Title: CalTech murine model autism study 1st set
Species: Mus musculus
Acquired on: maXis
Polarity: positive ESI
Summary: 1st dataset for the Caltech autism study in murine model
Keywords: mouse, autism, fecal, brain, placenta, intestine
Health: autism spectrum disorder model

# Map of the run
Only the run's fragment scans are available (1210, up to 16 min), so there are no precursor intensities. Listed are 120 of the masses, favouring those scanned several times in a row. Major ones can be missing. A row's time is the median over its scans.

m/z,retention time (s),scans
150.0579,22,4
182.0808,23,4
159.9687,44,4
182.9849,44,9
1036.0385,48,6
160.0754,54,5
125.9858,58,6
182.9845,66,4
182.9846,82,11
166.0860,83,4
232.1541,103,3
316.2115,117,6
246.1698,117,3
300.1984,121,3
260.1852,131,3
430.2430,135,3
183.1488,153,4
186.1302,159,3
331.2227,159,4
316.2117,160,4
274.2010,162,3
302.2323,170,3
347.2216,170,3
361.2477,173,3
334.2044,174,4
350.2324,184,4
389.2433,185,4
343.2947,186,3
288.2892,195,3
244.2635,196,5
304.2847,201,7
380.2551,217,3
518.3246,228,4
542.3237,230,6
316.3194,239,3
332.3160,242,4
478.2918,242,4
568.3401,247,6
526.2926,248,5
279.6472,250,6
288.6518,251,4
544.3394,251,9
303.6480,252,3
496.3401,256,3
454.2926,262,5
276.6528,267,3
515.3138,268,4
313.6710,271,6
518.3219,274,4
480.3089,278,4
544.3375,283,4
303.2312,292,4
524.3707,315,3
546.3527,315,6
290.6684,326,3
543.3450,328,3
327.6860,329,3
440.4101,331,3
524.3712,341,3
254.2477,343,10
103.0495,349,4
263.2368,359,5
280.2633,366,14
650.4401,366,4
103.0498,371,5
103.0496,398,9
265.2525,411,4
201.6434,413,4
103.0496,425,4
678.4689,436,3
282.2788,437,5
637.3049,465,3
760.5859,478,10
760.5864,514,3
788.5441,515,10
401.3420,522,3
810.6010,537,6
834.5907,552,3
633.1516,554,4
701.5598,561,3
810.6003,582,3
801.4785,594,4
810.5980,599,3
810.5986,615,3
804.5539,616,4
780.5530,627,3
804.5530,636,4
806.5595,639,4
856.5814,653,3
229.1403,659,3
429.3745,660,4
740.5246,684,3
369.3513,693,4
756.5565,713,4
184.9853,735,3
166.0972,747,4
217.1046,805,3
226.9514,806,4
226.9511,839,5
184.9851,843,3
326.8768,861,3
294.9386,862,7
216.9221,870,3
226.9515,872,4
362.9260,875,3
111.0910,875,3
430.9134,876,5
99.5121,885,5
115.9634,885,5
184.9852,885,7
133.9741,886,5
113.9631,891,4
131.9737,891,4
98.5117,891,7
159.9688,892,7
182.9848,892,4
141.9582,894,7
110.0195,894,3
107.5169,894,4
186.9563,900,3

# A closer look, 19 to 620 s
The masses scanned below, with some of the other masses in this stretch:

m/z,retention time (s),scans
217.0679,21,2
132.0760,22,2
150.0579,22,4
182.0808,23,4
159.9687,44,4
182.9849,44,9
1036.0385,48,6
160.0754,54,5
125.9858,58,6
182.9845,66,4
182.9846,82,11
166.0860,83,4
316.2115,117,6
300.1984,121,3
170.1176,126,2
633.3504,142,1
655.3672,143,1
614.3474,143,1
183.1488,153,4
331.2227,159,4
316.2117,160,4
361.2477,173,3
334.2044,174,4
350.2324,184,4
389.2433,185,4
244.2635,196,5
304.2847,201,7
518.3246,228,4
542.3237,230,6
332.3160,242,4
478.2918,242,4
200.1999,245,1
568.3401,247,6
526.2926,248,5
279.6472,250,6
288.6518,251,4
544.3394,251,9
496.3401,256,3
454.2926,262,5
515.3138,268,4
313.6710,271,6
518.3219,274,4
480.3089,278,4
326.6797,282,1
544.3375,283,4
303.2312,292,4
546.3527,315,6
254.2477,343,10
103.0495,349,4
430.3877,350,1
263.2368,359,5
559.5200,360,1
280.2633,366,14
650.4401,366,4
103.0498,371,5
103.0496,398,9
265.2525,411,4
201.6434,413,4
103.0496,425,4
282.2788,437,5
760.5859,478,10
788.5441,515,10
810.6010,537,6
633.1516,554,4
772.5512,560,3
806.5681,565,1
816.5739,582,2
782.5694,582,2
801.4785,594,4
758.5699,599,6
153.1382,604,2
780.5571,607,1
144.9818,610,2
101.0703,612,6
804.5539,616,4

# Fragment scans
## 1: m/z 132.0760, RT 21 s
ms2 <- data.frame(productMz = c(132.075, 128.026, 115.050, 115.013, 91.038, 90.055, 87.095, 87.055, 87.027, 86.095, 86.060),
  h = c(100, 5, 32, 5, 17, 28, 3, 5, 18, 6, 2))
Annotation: Neutral losses: NH3 to 115.050, CH3NO to 87.055. Small ions: 91.038 C3H7O3+, 90.055 C3H8NO2+, 87.055 C3H7N2O+, 86.060 C4H8NO+.

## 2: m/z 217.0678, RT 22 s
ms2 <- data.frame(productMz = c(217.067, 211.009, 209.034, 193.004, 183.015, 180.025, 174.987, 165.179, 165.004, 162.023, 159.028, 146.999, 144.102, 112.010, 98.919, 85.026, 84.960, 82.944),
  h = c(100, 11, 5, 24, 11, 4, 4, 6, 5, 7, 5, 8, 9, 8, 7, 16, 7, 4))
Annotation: Tentative composition C7H14NaO6+. This spectrum alone may not be enough to confirm it.

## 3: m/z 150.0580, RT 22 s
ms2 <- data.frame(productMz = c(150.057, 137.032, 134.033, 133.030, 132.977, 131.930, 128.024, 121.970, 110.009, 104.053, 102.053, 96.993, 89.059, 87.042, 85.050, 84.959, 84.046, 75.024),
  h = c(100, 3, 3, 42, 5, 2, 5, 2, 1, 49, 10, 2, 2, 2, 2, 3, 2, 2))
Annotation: [M+H]+ of C5H11NO2S, probably Methionine, CSCCC(N)C(=O)O. This scan alone may not settle the call. Estimated probability 0.85.
Peaks: 150.057 = C5H12NO2S+ precursor; 133.030 = C5H9O2S+; 104.053 = C4H10NS+
Structure candidates for C5H11NO2S [M+H]+, most likely first: Methionine, CSCCC(N)C(=O)O: 0.85; other: 0.15

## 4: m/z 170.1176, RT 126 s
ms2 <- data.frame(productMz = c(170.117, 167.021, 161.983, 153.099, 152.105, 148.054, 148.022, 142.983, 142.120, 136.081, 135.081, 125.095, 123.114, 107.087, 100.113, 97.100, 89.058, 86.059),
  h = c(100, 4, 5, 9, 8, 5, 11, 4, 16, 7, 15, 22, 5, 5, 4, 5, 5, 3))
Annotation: C9H16NO2+; most likely C9H15NO2 as [M+H]+. No structure assigned.

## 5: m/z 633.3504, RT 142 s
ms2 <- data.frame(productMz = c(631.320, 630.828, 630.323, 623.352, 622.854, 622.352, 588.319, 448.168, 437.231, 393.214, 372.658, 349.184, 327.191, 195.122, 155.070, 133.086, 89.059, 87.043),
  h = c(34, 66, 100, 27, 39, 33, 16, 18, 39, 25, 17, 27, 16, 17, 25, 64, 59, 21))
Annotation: Small ions: 155.070 C8H11O3+, 133.086 C6H13O3+, 89.059 C4H9O2+, 87.043 C4H7O2+.

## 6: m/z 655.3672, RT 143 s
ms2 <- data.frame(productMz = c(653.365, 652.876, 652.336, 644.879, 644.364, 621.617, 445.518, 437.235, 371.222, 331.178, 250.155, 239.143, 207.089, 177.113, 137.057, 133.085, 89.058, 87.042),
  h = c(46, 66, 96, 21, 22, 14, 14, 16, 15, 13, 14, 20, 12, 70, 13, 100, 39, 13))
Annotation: Small ions: 89.058 C4H9O2+.

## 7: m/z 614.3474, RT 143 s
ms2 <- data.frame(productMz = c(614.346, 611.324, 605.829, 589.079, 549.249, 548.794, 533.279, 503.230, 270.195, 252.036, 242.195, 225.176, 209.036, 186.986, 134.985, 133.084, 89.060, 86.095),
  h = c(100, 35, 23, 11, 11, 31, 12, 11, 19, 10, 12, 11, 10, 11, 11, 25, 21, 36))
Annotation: Small ions: 89.060 C4H9O2+.

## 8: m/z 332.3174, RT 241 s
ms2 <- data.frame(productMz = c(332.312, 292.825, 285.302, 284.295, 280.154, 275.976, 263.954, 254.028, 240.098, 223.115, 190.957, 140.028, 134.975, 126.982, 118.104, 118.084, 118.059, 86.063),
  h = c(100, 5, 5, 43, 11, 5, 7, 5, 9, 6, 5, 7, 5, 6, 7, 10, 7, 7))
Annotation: Tentative composition C19H42NO3+. This scan alone may not settle the call.

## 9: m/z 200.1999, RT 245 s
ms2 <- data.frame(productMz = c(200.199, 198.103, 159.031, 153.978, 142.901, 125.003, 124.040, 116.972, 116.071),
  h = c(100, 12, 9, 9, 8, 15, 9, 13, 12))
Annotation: Tentative composition C12H26NO+. This scan alone may not settle the call.

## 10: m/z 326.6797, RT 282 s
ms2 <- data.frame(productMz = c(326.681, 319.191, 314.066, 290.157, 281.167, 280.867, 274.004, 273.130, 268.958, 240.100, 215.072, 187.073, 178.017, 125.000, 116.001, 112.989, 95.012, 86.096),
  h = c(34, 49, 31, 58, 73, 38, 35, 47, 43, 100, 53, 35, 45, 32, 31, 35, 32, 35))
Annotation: Small ions: 95.012 C5H3O2+, 86.096 C5H12N+.

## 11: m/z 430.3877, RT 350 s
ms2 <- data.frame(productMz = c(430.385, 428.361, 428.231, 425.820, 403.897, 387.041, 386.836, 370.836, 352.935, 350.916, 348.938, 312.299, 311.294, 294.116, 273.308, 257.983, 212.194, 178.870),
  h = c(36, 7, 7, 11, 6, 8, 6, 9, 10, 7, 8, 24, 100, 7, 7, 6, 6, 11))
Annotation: Tentative composition C25H52NO4+. Estimated probability 0.83.
Peaks: 430.385 = C25H52NO4+ precursor; 311.294 = C20H39O2+

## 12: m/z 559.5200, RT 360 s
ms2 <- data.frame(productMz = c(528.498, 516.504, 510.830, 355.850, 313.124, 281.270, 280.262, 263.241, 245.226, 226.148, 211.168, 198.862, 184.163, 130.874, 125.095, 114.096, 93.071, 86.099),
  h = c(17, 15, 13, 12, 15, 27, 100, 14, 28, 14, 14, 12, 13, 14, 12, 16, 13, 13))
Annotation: Tentative composition C36H67N2O2+. This ion alone may not settle the call.

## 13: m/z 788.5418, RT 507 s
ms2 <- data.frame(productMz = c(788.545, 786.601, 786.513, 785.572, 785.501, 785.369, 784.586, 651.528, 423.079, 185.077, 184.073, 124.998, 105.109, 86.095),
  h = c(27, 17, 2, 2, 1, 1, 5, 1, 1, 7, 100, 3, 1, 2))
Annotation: Tentative composition C40H80NNaO10P+. This ion alone may not settle the call. Estimated probability 0.72.

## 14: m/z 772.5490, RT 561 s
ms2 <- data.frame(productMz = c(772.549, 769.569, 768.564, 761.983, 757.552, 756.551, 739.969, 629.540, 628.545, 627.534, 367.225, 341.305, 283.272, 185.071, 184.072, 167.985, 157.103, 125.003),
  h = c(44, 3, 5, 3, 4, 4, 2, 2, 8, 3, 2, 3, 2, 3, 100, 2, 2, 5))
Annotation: Probably PC 34:3;O, C42H78NO9P, as [M+H]+. Estimated probability 0.75.
Peaks: 772.549 = C42H79NO9P+ precursor; 184.072 = C5H15NO4P+

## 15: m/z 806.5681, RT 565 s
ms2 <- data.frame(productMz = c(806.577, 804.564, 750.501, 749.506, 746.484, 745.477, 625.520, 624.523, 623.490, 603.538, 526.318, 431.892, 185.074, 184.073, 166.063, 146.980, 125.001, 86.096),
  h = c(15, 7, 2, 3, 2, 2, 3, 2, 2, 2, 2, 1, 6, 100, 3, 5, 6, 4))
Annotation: C46H81NO8P+; most likely C46H80NO8P as [M+H]+. No structure assigned. Estimated probability 0.89. Likely class: Glycerophospholipids.
Peaks: 184.073 = C5H15NO4P+; 125.001 = C2H6O4P+

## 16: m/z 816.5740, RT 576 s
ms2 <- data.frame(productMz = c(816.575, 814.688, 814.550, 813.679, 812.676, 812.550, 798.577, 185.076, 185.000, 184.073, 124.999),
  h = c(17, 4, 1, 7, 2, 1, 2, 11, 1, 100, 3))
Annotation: Probably PC 36:3;O2, C44H82NO10P, as [M+H]+. Estimated probability 0.76.
Peaks: 816.575 = C44H83NO10P+ precursor; 184.073 = C5H15NO4P+

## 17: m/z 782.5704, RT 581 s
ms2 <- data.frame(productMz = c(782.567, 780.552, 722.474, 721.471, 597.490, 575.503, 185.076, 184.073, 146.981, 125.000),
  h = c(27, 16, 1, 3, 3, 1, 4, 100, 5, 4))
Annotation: Tentative composition C44H81NO8P+. Estimated probability 0.70. Likely class: Glycerophospholipids.
Peaks: 782.567 = C44H81NO8P+ precursor; 184.073 = C5H15NO4P+

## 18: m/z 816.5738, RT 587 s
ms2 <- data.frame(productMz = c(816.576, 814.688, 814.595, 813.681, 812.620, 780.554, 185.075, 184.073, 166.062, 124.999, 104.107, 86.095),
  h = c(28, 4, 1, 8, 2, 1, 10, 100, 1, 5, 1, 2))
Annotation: Probably PC 36:3;O2, C44H82NO10P, as [M+H]+. Estimated probability 0.76.
Peaks: 816.576 = C44H83NO10P+ precursor; 184.073 = C5H15NO4P+; 124.999 = C2H6O4P+

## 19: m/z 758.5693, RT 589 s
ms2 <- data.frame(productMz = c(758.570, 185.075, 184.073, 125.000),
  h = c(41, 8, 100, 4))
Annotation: Tentatively the lipid PC 34:2 (C42H80NO8P, [M+H]+). Estimated probability 0.54.
Peaks: 758.570 = C42H81NO8P+ precursor; 184.073 = C5H15NO4P+

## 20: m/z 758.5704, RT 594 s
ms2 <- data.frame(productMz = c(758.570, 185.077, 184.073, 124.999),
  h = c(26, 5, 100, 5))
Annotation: Tentatively the lipid PC 34:2 (C42H80NO8P, [M+H]+). Estimated probability 0.54.
Peaks: 758.570 = C42H81NO8P+ precursor; 184.073 = C5H15NO4P+; 124.999 = C2H6O4P+

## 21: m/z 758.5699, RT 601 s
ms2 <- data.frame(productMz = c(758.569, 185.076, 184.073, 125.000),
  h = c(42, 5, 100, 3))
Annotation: Tentatively the lipid PC 34:2 (C42H80NO8P, [M+H]+). Estimated probability 0.54.
Peaks: 758.569 = C42H81NO8P+ precursor; 184.073 = C5H15NO4P+

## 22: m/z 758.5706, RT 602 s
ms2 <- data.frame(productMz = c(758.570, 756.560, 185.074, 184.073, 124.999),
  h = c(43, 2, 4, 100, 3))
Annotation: Tentatively the lipid PC 34:2 (C42H80NO8P, [M+H]+). Estimated probability 0.54.
Peaks: 758.570 = C42H81NO8P+ precursor; 184.073 = C5H15NO4P+

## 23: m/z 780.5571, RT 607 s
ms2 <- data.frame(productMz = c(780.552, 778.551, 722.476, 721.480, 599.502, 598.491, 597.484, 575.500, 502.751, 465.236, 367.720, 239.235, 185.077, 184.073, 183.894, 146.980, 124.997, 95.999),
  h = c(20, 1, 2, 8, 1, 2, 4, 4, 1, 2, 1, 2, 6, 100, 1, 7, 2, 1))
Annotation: Tentative composition C42H80NNaO8P+. Estimated probability 0.62.
Peaks: 780.552 = C42H80NNaO8P+ precursor; 721.480 = C39H71NaO8P+; 146.980 = C2H5NaO4P+

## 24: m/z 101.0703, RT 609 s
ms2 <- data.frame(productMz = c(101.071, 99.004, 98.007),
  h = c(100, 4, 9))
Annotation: Tentative composition C4H9N2O+. This scan alone may not settle the call.

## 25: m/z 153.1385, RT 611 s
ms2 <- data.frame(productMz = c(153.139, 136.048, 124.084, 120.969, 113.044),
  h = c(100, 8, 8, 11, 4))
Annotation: Tentative composition C9H17N2+. This scan alone may not settle the call.

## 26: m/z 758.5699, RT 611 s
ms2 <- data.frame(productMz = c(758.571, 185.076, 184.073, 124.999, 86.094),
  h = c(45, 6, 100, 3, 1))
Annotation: Tentatively the lipid PC 34:2 (C42H80NO8P, [M+H]+). Estimated probability 0.54.
Peaks: 758.571 = C42H81NO8P+ precursor; 184.073 = C5H15NO4P+

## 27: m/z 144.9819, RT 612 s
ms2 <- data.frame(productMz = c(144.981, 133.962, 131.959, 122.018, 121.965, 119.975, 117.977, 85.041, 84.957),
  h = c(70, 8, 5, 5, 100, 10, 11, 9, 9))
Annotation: Reads as inorganic or metal-containing ion. Estimated probability 0.80.

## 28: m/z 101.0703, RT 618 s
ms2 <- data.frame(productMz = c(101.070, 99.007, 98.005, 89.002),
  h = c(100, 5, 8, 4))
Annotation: Tentative composition C4H9N2O+. This scan alone may not settle the call.

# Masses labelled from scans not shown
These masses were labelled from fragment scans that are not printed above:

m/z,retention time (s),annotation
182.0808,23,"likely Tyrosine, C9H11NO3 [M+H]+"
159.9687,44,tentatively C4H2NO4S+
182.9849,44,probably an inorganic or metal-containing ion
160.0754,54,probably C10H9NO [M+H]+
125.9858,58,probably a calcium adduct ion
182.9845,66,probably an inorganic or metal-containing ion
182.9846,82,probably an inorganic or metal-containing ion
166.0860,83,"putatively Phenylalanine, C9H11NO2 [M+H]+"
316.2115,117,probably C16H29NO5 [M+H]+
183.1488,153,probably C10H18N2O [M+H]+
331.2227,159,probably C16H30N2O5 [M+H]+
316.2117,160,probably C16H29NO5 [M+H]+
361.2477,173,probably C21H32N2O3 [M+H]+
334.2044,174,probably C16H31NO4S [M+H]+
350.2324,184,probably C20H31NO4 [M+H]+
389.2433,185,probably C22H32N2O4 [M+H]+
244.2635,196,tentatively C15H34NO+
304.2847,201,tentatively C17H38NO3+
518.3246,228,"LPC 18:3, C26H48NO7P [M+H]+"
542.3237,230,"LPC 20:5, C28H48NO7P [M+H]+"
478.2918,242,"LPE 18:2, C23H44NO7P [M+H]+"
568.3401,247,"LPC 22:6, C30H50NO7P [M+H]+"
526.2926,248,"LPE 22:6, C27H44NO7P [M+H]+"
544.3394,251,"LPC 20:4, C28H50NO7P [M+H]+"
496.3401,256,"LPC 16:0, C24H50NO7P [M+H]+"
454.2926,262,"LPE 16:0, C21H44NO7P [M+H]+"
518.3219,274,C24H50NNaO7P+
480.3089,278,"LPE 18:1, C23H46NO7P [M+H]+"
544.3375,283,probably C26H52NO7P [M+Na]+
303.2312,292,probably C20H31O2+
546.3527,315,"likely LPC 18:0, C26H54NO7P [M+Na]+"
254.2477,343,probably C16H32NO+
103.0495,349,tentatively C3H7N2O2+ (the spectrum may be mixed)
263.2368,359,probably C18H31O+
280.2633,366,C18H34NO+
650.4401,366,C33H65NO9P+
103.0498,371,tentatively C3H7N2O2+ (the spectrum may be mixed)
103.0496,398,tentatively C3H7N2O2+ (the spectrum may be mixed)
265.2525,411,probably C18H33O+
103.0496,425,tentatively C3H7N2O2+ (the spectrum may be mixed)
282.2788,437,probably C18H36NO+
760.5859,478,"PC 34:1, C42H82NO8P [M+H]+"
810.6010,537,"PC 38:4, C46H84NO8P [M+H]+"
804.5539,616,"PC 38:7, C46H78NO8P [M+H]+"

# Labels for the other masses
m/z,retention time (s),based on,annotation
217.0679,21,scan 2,tentatively C7H14NaO6+
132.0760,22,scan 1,unknown
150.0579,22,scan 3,"likely Methionine, C5H11NO2S [M+H]+"
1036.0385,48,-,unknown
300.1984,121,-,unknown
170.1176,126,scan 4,probably C9H15NO2 [M+H]+
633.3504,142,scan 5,unknown
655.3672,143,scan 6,unknown
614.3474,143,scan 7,unknown
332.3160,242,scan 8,tentatively C19H42NO3+
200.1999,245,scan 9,tentatively C12H26NO+
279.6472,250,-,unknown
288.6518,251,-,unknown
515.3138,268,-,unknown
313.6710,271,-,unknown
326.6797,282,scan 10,unknown
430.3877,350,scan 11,tentatively C25H52NO4+
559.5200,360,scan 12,tentatively C36H67N2O2+
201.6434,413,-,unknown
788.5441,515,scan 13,tentatively C40H80NNaO10P+
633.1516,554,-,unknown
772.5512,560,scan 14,"likely PC 34:3;O, C42H78NO9P [M+H]+"
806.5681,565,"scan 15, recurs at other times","probably C46H80NO8P [M+H]+ (perhaps background, or a peak's tail)"
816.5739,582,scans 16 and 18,"likely PC 36:3;O2, C44H82NO10P [M+H]+"
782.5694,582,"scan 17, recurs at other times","tentatively C44H81NO8P+ (perhaps background, or a peak's tail)"
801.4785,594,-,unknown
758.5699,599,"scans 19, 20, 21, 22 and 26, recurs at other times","tentatively PC 34:2, C42H80NO8P [M+H]+ (perhaps background, or a peak's tail)"
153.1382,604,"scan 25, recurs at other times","tentatively C9H17N2+ (perhaps background, or a peak's tail)"
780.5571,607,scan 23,tentatively C42H80NNaO8P+
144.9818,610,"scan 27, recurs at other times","probably an inorganic or metal-containing ion (perhaps background, or a peak's tail)"
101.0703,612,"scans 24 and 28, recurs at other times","tentatively C4H9N2O+ (perhaps background, or a peak's tail)"